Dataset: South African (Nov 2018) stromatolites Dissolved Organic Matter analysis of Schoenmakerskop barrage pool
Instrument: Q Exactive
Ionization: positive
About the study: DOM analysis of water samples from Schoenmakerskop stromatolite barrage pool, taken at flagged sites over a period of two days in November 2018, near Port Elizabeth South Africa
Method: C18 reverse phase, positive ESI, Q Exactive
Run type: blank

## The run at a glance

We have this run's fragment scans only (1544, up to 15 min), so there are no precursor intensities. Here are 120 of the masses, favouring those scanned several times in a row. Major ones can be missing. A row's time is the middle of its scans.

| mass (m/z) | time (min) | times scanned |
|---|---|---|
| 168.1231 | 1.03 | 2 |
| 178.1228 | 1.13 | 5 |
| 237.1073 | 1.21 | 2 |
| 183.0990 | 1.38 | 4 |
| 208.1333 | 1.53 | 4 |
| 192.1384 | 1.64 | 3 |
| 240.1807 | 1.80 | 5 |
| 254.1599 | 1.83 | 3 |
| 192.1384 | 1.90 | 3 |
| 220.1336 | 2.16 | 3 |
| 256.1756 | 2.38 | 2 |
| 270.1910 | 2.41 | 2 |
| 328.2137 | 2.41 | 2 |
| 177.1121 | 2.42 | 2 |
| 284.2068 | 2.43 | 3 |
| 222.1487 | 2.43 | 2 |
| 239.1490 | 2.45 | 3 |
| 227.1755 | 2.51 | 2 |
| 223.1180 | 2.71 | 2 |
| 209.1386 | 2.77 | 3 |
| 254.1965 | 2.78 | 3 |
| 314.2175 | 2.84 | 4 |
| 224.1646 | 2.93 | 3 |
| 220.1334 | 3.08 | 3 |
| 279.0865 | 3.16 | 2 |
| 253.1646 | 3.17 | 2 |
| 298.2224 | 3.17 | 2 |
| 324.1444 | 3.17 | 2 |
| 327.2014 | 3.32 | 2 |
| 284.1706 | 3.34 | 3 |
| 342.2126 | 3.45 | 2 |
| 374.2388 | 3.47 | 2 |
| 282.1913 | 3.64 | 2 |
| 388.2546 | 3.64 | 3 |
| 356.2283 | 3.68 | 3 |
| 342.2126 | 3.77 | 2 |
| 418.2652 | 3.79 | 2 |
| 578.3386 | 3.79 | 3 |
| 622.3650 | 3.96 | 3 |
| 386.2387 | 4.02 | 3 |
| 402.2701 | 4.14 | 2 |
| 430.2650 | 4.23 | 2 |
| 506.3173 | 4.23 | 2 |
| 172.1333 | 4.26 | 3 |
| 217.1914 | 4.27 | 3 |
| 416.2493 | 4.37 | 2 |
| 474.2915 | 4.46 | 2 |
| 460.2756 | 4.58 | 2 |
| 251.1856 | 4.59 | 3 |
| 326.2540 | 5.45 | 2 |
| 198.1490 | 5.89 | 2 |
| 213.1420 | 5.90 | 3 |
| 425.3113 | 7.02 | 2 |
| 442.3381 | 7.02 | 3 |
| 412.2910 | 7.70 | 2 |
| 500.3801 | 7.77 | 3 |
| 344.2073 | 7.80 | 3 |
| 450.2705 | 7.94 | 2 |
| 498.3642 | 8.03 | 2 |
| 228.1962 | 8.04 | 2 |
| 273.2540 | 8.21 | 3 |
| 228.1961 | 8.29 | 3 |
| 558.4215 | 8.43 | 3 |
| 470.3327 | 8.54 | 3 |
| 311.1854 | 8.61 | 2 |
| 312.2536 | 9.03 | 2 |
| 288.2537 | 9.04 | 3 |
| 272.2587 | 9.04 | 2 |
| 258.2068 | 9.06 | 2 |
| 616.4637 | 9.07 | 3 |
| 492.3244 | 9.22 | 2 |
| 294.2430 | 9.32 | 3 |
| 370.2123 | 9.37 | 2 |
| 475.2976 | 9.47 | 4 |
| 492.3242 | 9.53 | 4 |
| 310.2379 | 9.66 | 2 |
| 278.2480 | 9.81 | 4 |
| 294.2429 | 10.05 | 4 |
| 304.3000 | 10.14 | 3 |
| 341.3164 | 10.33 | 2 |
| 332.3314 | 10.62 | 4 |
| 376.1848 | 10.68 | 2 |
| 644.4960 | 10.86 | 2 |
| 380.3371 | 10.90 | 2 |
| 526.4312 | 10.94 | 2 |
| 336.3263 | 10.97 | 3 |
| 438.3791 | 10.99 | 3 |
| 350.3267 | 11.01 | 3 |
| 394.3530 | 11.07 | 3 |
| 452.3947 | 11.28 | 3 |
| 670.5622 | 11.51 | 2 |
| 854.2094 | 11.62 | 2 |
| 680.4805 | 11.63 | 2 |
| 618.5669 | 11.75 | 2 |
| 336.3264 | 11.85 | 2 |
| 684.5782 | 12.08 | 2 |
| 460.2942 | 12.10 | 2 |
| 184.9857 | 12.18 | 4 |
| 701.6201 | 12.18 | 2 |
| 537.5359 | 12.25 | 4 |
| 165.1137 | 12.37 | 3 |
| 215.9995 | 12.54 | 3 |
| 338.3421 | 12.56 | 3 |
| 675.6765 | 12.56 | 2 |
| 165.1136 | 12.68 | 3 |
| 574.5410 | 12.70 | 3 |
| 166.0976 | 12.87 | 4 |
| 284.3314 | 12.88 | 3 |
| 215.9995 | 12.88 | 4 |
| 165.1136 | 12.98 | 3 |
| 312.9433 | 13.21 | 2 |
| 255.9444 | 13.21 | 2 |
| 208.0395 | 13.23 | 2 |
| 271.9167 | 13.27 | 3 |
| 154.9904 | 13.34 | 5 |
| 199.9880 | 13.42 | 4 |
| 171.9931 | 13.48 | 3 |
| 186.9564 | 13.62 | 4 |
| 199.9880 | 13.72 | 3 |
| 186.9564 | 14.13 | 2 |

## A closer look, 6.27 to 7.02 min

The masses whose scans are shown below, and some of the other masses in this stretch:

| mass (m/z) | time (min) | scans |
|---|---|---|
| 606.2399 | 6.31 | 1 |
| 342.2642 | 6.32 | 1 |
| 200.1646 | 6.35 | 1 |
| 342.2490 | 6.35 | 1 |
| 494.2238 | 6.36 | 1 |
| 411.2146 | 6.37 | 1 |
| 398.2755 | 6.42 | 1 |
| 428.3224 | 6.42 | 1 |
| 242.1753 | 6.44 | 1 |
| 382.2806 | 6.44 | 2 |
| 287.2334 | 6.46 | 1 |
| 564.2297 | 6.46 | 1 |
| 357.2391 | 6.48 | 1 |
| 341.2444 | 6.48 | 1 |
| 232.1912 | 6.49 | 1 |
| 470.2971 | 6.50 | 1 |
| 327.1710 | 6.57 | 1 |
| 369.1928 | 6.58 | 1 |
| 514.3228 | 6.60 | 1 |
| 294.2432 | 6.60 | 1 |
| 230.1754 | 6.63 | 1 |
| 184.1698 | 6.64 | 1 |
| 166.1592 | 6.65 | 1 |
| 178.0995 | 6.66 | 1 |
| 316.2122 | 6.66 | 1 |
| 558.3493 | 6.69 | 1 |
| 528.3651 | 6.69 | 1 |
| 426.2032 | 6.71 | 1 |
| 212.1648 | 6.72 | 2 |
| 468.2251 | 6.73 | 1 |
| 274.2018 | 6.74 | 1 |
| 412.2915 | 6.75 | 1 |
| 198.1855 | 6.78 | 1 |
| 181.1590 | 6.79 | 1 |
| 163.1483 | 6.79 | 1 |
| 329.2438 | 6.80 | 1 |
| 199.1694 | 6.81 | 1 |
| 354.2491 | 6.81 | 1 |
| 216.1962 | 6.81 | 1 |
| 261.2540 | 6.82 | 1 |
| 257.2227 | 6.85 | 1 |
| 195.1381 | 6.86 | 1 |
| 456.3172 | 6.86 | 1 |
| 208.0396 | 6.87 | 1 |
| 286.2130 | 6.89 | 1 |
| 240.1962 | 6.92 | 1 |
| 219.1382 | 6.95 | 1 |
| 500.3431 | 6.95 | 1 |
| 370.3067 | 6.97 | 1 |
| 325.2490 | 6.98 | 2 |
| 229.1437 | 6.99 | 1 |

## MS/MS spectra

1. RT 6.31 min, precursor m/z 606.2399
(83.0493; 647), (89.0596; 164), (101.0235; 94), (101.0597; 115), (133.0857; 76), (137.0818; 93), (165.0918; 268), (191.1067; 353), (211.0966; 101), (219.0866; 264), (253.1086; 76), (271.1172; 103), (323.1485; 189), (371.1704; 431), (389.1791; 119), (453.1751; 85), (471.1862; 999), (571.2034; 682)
Losses from the precursor: H2O + NH3 to 571.2034. Fragments with one fitting formula: 137.0818 C6H9N4+, 133.0857 C6H13O3+, 101.0597 C5H9O2+, 101.0235 C4H5O3+, 89.0596 C4H9O2+, 83.0493 C5H7O+.

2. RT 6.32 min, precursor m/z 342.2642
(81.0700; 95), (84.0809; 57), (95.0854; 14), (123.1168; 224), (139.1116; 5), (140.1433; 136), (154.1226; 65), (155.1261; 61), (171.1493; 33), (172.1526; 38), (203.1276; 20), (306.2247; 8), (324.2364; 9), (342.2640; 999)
Ion formula C19H36NO4+; adduct and structure open.
Fragment ions:
- 342.2640 C19H36NO4+ (precursor)
- 203.1276 C10H19O4+
- 154.1226 C9H16NO+
- 140.1433 C9H18N+
- 123.1168 C9H15+
- 95.0854 C7H11+
- 84.0809 C5H10N+
- 81.0700 C6H9+

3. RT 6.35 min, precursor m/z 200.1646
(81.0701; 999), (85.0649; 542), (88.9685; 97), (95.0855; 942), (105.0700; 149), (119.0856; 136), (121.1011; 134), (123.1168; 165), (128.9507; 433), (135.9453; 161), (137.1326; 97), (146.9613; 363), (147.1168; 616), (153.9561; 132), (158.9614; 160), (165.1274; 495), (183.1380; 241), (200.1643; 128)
Ion formula C11H22NO2+; adduct and structure open.
Fragment ions:
- 200.1643 C11H22NO2+ (precursor)
- 183.1380 C11H19O2+ loss of NH3
- 165.1274 C11H17O+ loss of H2O + NH3
- 147.1168 C11H15+ loss of 2 H2O + NH3
- 137.1326 C10H17+ loss of CH5NO2
- 123.1168 C9H15+ loss of C2H7NO2
- 121.1011 C9H13+
- 119.0856 C9H11+
- 105.0700 C8H9+
- 95.0855 C7H11+
- 85.0649 C5H9O+
- 81.0701 C6H9+

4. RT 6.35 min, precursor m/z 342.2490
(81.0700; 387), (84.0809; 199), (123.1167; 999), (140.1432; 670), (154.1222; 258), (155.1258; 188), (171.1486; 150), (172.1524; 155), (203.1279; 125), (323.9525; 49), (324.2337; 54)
Best ion formula, uncertain: C15H36NO7+. The call may need more than this one scan.
Fragment ions:
- 154.1222 C9H16NO+
- 123.1167 C9H15+
- 81.0700 C6H9+

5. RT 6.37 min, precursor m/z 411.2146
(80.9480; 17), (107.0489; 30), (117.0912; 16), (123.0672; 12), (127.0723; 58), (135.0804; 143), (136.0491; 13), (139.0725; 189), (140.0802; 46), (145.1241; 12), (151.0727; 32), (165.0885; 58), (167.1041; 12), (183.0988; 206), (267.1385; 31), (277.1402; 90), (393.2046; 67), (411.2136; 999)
Likely formula C21H26N6O3 ([M+H]+, ion C21H27N6O3+).
Possible structures for C21H26N6O3 [M+H]+ (probability):
- CC(C)(c1ccc(O)cc1)c1ccc(OCC(O)CNc2nc(N)nc(N)n2)cc1 (in silico), p=21%
- something else, p=79%
Fragment ions:
- 411.2136 C21H27N6O3+ (precursor)
- 393.2046 C21H25N6O2+ loss of H2O
- 277.1402 C12H17N6O2+
- 183.0988 C6H11N6O+
- 167.1041 C6H11N6+
- 165.0885 C6H9N6+
- 135.0804 C9H11O+
- 123.0672 C5H7N4+
- 117.0912 C6H13O2+
- 107.0489 C7H7O+

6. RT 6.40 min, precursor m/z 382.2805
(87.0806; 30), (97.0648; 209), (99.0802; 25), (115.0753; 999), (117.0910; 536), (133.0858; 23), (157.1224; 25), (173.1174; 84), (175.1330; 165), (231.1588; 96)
Likely formula C18H36O7 ([M+NH4]+, ion C18H40NO7+). Likely class: Organooxygen compounds.
Possible structures for C18H36O7 [M+NH4]+ (probability):
- CC(O)COC(C)COC(C)COC(C)COC(C)COCC1CO1 (in silico), p=7%
- CC(O)COC(C)COCC(C)OCC(C)OCC1COC(C)(C)O1, p=4%
- CC(=O)COCC(C)OCC(C)OCC(C)OCC(C)OCC(C)O (in silico), p=3%
- something else, p=86%
Fragment ions:
- 175.1330 C9H19O3+
- 173.1174 C9H17O3+
- 117.0910 C6H13O2+
- 115.0753 C6H11O2+
- 97.0648 C6H9O+

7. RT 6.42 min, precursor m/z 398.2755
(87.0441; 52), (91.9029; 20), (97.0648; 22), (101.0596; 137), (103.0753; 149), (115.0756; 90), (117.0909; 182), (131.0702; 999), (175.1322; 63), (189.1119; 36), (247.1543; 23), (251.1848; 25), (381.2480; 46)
Likely formula C18H36O8 ([M+NH4]+, ion C18H40NO8+).
Possible structures for C18H36O8 [M+NH4]+ (probability):
- CC(O)COC(C)COC(C)COC(C)COC(C)COC(C)C(=O)O (in silico), p=14%
- CC(O)COC(C)COC(C)COC(C)C(=O)OC(C)COC(C)CO, p=5%
- something else, p=81%
Fragment ions:
- 381.2480 C18H37O8+ loss of NH3
- 175.1322 C9H19O3+
- 131.0702 C6H11O3+
- 117.0909 C6H13O2+
- 115.0756 C6H11O2+
- 103.0753 C5H11O2+
- 101.0596 C5H9O2+
- 87.0441 C4H7O2+

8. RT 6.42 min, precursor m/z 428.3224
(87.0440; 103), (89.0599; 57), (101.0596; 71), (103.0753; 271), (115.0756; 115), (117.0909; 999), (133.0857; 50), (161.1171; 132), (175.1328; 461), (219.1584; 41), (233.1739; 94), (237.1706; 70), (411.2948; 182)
Likely formula C20H42O8 ([M+NH4]+, ion C20H46NO8+).
Fragment ions:
- 411.2948 C20H43O8+ loss of NH3
- 233.1739 C12H25O4+
- 219.1584 C11H23O4+
- 175.1328 C9H19O3+
- 161.1171 C8H17O3+
- 133.0857 C6H13O3+
- 117.0909 C6H13O2+
- 115.0756 C6H11O2+
- 103.0753 C5H11O2+
- 101.0596 C5H9O2+
- 89.0599 C4H9O2+
- 87.0440 C4H7O2+

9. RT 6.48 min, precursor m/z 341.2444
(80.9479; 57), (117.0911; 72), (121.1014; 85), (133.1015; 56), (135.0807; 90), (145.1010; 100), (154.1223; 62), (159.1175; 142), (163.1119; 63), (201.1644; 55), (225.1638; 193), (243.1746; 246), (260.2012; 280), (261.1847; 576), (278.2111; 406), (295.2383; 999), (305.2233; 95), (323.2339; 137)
Ion formula C18H33N2O4+; adduct and structure open.
Fragment ions:
- 323.2339 C18H31N2O3+ loss of H2O
- 305.2233 C18H29N2O2+ loss of 2 H2O
- 295.2383 C17H31N2O2+ loss of CH2O2
- 278.2111 C17H28NO2+ loss of CH5NO2
- 261.1847 C17H25O2+
- 260.2012 C17H26NO+
- 243.1746 C17H23O+
- 225.1638 C17H21+
- 201.1644 C15H21+
- 163.1119 C11H15O+
- 159.1175 C12H15+
- 154.1223 C9H16NO+
- 145.1010 C11H13+
- 135.0807 C9H11O+
- 133.1015 C10H13+
- 121.1014 C9H13+
- 117.0911 C6H13O2+

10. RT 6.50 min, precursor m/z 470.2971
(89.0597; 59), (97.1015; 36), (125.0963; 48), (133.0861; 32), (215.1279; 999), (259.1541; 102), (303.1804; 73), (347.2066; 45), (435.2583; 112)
Likely formula C21H40O10 ([M+NH4]+, ion C21H44NO10+).
Possible structures for C21H40O10 [M+NH4]+ (probability):
- O=C(O)CCCCCCCC(=O)OCCOCCOCCOCCOCCOCCO (in silico), p=21%
- something else, p=79%
Fragment ions:
- 435.2583 C21H39O9+ loss of H2O + NH3
- 215.1279 C11H19O4+
- 125.0963 C8H13O+
- 89.0597 C4H9O2+

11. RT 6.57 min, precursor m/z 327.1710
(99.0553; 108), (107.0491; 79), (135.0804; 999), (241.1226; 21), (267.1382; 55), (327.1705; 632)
Likely formula C19H22N2O3 ([M+H]+, ion C19H23N2O3+).
Possible structures for C19H22N2O3 [M+H]+ (probability):
- CC(C)(c1ccc(O)cc1)c1ccc(OCC2CN=C(N)O2)cc1 (in silico), p=20%
- something else, p=80%
Fragment ions:
- 327.1705 C19H23N2O3+ (precursor)
- 267.1382 C18H19O2+ loss of CH4N2O
- 135.0804 C9H11O+
- 107.0491 C7H7O+
- 99.0553 C4H7N2O+

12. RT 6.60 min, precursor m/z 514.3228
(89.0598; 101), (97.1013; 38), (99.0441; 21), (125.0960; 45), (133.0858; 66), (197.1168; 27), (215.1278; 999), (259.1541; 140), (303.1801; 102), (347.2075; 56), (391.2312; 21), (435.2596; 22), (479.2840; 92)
Likely formula C23H44O11 ([M+NH4]+, ion C23H48NO11+).
Possible structures for C23H44O11 [M+NH4]+ (probability):
- O=C(O)CCCCCCCC(=O)OCCOCCOCCOCCOCCOCCOCCO (in silico), p=15%
- O=C(CCCCCCCC(=O)OCCOCCOCCOCCO)OCCOCCOCCO (in silico), p=7%
- something else, p=78%
Fragment ions:
- 479.2840 C23H43O10+ loss of H2O + NH3
- 259.1541 C13H23O5+
- 215.1278 C11H19O4+
- 133.0858 C6H13O3+
- 125.0960 C8H13O+
- 89.0598 C4H9O2+

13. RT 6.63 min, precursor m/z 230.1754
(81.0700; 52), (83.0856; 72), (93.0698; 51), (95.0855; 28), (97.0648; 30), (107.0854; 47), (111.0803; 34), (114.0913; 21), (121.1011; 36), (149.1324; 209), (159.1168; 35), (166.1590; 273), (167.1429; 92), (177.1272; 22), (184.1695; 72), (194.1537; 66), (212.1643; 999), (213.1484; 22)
Likely formula C12H23NO3 ([M+H]+, ion C12H24NO3+).
Possible structures for C12H23NO3 [M+H]+ (probability):
- 12-amino-12-oxododecanoic acid, NC(=O)CCCCCCCCCCC(=O)O (in silico), p=21%
- something else, p=79%
Fragment ions:
- 212.1643 C12H22NO2+ loss of H2O
- 194.1537 C12H20NO+ loss of 2 H2O
- 184.1695 C11H22NO+ loss of CH2O2
- 167.1429 C11H19O+ loss of CH5NO2
- 166.1590 C11H20N+ loss of CH2O2 + H2O
- 149.1324 C11H17+
- 107.0854 C8H11+
- 93.0698 C7H9+
- 83.0856 C6H11+
- 81.0700 C6H9+

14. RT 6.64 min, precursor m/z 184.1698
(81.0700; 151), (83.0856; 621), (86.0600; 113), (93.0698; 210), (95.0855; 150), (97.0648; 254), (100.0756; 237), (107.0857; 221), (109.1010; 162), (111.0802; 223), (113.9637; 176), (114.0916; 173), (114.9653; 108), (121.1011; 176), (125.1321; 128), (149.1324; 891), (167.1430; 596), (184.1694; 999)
Ion formula C11H22NO+; adduct and structure open.
Fragment ions:
- 184.1694 C11H22NO+ (precursor)
- 167.1430 C11H19O+ loss of NH3
- 149.1324 C11H17+ loss of H2O + NH3
- 125.1321 C9H17+ loss of C2H5NO
- 121.1011 C9H13+
- 114.0916 C6H12NO+ loss of C5H10
- 111.0802 C7H11O+ loss of C4H11N
- 109.1010 C8H13+ loss of C3H9NO
- 107.0857 C8H11+
- 100.0756 C5H10NO+ loss of C6H12
- 97.0648 C6H9O+ loss of C5H13N
- 95.0855 C7H11+ loss of C4H11NO
- 93.0698 C7H9+
- 86.0600 C4H8NO+ loss of C7H14
- 83.0856 C6H11+
- 81.0700 C6H9+

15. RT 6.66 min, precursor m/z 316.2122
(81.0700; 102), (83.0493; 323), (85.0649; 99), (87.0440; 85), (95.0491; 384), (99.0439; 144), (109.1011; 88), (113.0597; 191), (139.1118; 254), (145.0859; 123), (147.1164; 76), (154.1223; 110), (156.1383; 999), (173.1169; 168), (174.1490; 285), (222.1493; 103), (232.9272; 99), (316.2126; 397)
Ion formula C16H30NO5+; adduct and structure open.
Fragment ions:
- 316.2126 C16H30NO5+ (precursor)
- 222.1493 C13H20NO2+
- 174.1490 C9H20NO2+
- 173.1169 C9H17O3+
- 156.1383 C9H18NO+
- 154.1223 C9H16NO+
- 147.1164 C11H15+
- 145.0859 C7H13O3+
- 139.1118 C9H15O+
- 113.0597 C6H9O2+
- 109.1011 C8H13+
- 99.0439 C5H7O2+
- 95.0491 C6H7O+
- 87.0440 C4H7O2+
- 85.0649 C5H9O+
- 83.0493 C5H7O+
- 81.0700 C6H9+

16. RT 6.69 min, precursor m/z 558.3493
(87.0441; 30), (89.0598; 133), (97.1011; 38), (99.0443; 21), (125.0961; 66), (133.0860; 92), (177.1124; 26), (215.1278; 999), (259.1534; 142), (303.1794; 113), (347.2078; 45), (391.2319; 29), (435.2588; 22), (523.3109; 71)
Likely formula C25H48O12 ([M+NH4]+, ion C25H52NO12+).
Possible structures for C25H48O12 [M+NH4]+ (probability):
- O=C(O)CCCCCCCC(=O)OCCOCCOCCOCCOCCOCCOCCOCCO (in silico), p=13%
- O=C(CCCCCCCC(=O)OCCOCCOCCOCCO)OCCOCCOCCOCCO (in silico), p=9%
- something else, p=78%
Fragment ions:
- 523.3109 C25H47O11+ loss of H2O + NH3
- 303.1794 C15H27O6+
- 259.1534 C13H23O5+
- 215.1278 C11H19O4+
- 133.0860 C6H13O3+
- 125.0961 C8H13O+
- 89.0598 C4H9O2+

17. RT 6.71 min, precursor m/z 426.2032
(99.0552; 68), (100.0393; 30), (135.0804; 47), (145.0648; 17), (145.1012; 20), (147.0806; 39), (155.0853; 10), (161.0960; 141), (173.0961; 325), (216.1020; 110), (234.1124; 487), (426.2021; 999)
Ion formula C23H28N3O5+; adduct and structure open.
Fragment ions:
- 426.2021 C23H28N3O5+ (precursor)
- 234.1124 C13H16NO3+
- 216.1020 C13H14NO2+
- 173.0961 C12H13O+
- 161.0960 C11H13O+
- 147.0806 C10H11O+
- 145.1012 C11H13+
- 135.0804 C9H11O+
- 100.0393 C4H6NO2+
- 99.0552 C4H7N2O+

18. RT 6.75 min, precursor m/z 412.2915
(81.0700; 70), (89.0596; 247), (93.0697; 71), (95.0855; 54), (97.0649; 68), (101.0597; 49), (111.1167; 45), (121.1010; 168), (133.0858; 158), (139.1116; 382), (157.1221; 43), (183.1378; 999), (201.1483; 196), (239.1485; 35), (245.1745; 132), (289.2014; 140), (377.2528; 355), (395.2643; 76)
Likely formula C19H38O8 ([M+NH4]+, ion C19H42NO8+).
Fragment ions:
- 395.2643 C19H39O8+ loss of NH3
- 377.2528 C19H37O7+ loss of H2O + NH3
- 201.1483 C11H21O3+
- 183.1378 C11H19O2+
- 157.1221 C9H17O2+
- 139.1116 C9H15O+
- 133.0858 C6H13O3+
- 121.1010 C9H13+
- 111.1167 C8H15+
- 101.0597 C5H9O2+
- 97.0649 C6H9O+
- 95.0855 C7H11+
- 93.0697 C7H9+
- 89.0596 C4H9O2+
- 81.0700 C6H9+

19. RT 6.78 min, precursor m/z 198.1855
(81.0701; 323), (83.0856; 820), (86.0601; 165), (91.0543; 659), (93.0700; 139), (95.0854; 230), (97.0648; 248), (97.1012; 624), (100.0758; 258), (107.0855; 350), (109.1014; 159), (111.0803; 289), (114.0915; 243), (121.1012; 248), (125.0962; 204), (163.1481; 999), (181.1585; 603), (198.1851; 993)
Ion formula C12H24NO+; adduct and structure open.
Fragment ions:
- 198.1851 C12H24NO+ (precursor)
- 181.1585 C12H21O+ loss of NH3
- 163.1481 C12H19+ loss of H2O + NH3
- 125.0962 C8H13O+ loss of C4H11N
- 121.1012 C9H13+
- 114.0915 C6H12NO+ loss of C6H12
- 111.0803 C7H11O+ loss of C5H13N
- 109.1014 C8H13+ loss of C4H11NO
- 107.0855 C8H11+
- 100.0758 C5H10NO+ loss of C7H14
- 97.1012 C7H13+
- 97.0648 C6H9O+
- 95.0854 C7H11+
- 93.0700 C7H9+
- 91.0543 C7H7+
- 86.0601 C4H8NO+
- 83.0856 C6H11+
- 81.0701 C6H9+

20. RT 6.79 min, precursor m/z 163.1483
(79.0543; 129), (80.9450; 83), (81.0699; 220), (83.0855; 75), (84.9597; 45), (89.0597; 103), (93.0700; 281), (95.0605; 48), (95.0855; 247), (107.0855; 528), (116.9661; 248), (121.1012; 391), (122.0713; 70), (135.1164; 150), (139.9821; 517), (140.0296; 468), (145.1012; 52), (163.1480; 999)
Ion formula C12H19+; adduct and structure open. This ion alone may not settle the call.
Fragment ions:
- 163.1480 C12H19+ (precursor)
- 135.1164 C10H15+ loss of C2H4
- 121.1012 C9H13+ loss of C3H6
- 107.0855 C8H11+ loss of C4H8
- 95.0855 C7H11+ loss of C5H8
- 93.0700 C7H9+ loss of C5H10
- 83.0855 C6H11+ loss of C6H8
- 81.0699 C6H9+ loss of C6H10
- 79.0543 C6H7+ loss of C6H12

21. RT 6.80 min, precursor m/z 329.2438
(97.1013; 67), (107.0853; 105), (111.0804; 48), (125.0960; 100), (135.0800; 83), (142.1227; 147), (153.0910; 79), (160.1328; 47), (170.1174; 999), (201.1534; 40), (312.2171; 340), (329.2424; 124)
Ion formula C17H33N2O4+; adduct and structure open.
Fragment ions:
- 329.2424 C17H33N2O4+ (precursor)
- 312.2171 C17H30NO4+ loss of NH3
- 170.1174 C9H16NO2+
- 160.1328 C8H18NO2+
- 153.0910 C9H13O2+
- 142.1227 C8H16NO+
- 135.0800 C9H11O+
- 125.0960 C8H13O+
- 111.0804 C7H11O+
- 107.0853 C8H11+
- 97.1013 C7H13+

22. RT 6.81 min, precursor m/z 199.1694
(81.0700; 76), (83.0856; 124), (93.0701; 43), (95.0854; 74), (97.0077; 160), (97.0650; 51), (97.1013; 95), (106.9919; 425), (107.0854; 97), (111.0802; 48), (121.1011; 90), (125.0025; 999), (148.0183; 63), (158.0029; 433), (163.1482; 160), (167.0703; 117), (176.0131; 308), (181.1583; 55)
Ion formula C12H23O2+; adduct and structure open. This ion alone may not settle the call. Much of the strong signal is not assigned to this ion.

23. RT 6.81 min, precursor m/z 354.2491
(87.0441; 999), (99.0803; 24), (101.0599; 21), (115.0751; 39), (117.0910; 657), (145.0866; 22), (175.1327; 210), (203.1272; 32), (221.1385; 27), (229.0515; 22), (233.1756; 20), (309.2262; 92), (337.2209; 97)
Likely formula C16H32O7 ([M+NH4]+, ion C16H36NO7+).
Possible structures for C16H32O7 [M+NH4]+ (probability):
- CC(O)COC(C)COC(C)COC(C)COC(C)COC=O (in silico), p=8%
- O=COCCCOCCCOCCCOCCCOCCCO (in silico), p=6%
- something else, p=86%
Fragment ions:
- 337.2209 C16H33O7+ loss of NH3
- 309.2262 C15H33O6+ loss of CH3NO
- 175.1327 C9H19O3+
- 117.0910 C6H13O2+
- 87.0441 C4H7O2+

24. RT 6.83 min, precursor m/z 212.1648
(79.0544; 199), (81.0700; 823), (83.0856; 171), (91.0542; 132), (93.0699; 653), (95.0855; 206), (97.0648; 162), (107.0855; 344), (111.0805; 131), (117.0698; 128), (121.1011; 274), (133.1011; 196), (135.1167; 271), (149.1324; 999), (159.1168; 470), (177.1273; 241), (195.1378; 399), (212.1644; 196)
Ion formula C12H22NO2+; adduct and structure open.
Fragment ions:
- 212.1644 C12H22NO2+ (precursor)
- 195.1378 C12H19O2+ loss of NH3
- 177.1273 C12H17O+ loss of H2O + NH3
- 159.1168 C12H15+ loss of 2 H2O + NH3
- 149.1324 C11H17+ loss of CH5NO2
- 135.1167 C10H15+ loss of C2H7NO2
- 133.1011 C10H13+
- 121.1011 C9H13+ loss of C3H9NO2
- 117.0698 C9H9+
- 111.0805 C7H11O+
- 107.0855 C8H11+
- 97.0648 C6H9O+
- 95.0855 C7H11+
- 93.0699 C7H9+
- 91.0542 C7H7+
- 83.0856 C6H11+
- 81.0700 C6H9+
- 79.0544 C6H7+

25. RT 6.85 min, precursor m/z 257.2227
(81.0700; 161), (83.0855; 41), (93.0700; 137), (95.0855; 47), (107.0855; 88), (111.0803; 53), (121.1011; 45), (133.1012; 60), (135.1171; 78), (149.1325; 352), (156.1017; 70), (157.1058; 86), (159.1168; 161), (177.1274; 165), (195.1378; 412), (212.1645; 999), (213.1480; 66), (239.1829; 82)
Ion formula C14H29N2O2+; adduct and structure open. This ion alone may not settle the call.
Fragment ions:
- 212.1645 C12H22NO2+ loss of C2H7N
- 156.1017 C8H14NO2+
- 149.1325 C11H17+
- 135.1171 C10H15+
- 133.1012 C10H13+
- 121.1011 C9H13+
- 111.0803 C7H11O+
- 107.0855 C8H11+
- 95.0855 C7H11+
- 93.0700 C7H9+
- 83.0855 C6H11+
- 81.0700 C6H9+

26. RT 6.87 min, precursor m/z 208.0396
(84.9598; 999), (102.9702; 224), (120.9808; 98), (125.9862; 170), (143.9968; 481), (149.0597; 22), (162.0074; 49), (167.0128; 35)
Reads as calcium adduct ion (CaC7H10N3O2+).

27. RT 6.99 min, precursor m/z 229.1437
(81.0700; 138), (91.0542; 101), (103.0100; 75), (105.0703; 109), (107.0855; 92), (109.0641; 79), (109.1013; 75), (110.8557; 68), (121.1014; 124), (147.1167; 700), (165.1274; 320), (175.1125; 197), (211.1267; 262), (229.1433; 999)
Tentatively the lipid FA 12:2;O2 (C12H20O4, [M+H]+).
Fragment ions:
- 229.1433 C12H21O4+ (precursor)
- 175.1125 C12H15O+ loss of 3 H2O
- 165.1274 C11H17O+ loss of CH2O2 + H2O
- 147.1167 C11H15+
- 121.1014 C9H13+
- 109.1013 C8H13+
- 109.0641 C7H9O+
- 107.0855 C8H11+
- 105.0703 C8H9+
- 91.0542 C7H7+
- 81.0700 C6H9+

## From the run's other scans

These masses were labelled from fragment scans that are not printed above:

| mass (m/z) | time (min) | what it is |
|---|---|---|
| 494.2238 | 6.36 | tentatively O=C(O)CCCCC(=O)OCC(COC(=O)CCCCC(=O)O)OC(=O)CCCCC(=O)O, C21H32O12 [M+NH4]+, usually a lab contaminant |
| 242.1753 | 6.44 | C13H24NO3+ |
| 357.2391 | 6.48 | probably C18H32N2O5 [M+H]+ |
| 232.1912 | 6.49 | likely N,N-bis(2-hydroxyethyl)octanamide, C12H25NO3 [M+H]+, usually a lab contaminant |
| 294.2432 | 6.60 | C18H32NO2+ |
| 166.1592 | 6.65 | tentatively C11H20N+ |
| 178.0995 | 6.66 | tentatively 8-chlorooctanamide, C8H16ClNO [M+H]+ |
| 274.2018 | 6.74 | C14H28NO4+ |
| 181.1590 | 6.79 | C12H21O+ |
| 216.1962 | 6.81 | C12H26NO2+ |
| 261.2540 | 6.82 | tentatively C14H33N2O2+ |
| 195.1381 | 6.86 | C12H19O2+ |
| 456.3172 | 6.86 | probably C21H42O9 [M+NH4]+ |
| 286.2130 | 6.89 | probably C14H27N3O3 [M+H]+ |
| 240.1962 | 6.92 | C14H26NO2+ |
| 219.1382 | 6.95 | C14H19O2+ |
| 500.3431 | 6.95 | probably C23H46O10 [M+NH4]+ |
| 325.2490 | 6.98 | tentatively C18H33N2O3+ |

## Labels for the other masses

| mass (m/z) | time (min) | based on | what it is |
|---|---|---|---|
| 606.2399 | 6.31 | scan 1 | unlabelled |
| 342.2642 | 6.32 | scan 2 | C19H36NO4+ |
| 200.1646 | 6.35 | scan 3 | C11H22NO2+ |
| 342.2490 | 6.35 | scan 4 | tentatively C15H36NO7+ |
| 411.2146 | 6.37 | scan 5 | probably C21H26N6O3 [M+H]+ |
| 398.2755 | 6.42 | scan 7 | probably C18H36O8 [M+NH4]+ |
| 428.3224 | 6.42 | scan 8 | probably C20H42O8 [M+NH4]+ |
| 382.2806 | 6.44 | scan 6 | probably C18H36O7 [M+NH4]+ |
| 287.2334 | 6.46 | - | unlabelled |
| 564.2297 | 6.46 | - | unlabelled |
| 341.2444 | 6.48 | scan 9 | C18H33N2O4+ |
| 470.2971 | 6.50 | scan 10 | probably C21H40O10 [M+NH4]+ |
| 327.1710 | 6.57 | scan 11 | probably C19H22N2O3 [M+H]+ |
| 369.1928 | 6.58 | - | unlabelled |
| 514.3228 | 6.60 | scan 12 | probably C23H44O11 [M+NH4]+ |
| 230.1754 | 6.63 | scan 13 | probably C12H23NO3 [M+H]+ |
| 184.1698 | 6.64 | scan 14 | C11H22NO+ |
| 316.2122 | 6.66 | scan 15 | C16H30NO5+ |
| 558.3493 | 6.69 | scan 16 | probably C25H48O12 [M+NH4]+ |
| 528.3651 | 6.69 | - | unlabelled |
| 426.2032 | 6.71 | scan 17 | C23H28N3O5+ |
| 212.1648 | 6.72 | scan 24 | C12H22NO2+ |
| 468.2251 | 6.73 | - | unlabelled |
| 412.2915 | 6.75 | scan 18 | probably C19H38O8 [M+NH4]+ |
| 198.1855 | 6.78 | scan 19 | C12H24NO+ |
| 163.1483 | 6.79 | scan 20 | probably C12H19+ |
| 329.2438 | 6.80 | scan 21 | C17H33N2O4+ |
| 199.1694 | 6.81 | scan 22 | probably C12H23O2+ (the spectrum may be mixed) |
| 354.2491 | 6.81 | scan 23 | probably C16H32O7 [M+NH4]+ |
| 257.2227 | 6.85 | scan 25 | probably C14H29N2O2+ |
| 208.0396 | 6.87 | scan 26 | probably a calcium adduct ion |
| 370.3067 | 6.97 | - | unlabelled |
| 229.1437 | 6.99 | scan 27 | tentatively FA 12:2;O2, C12H20O4 [M+H]+ |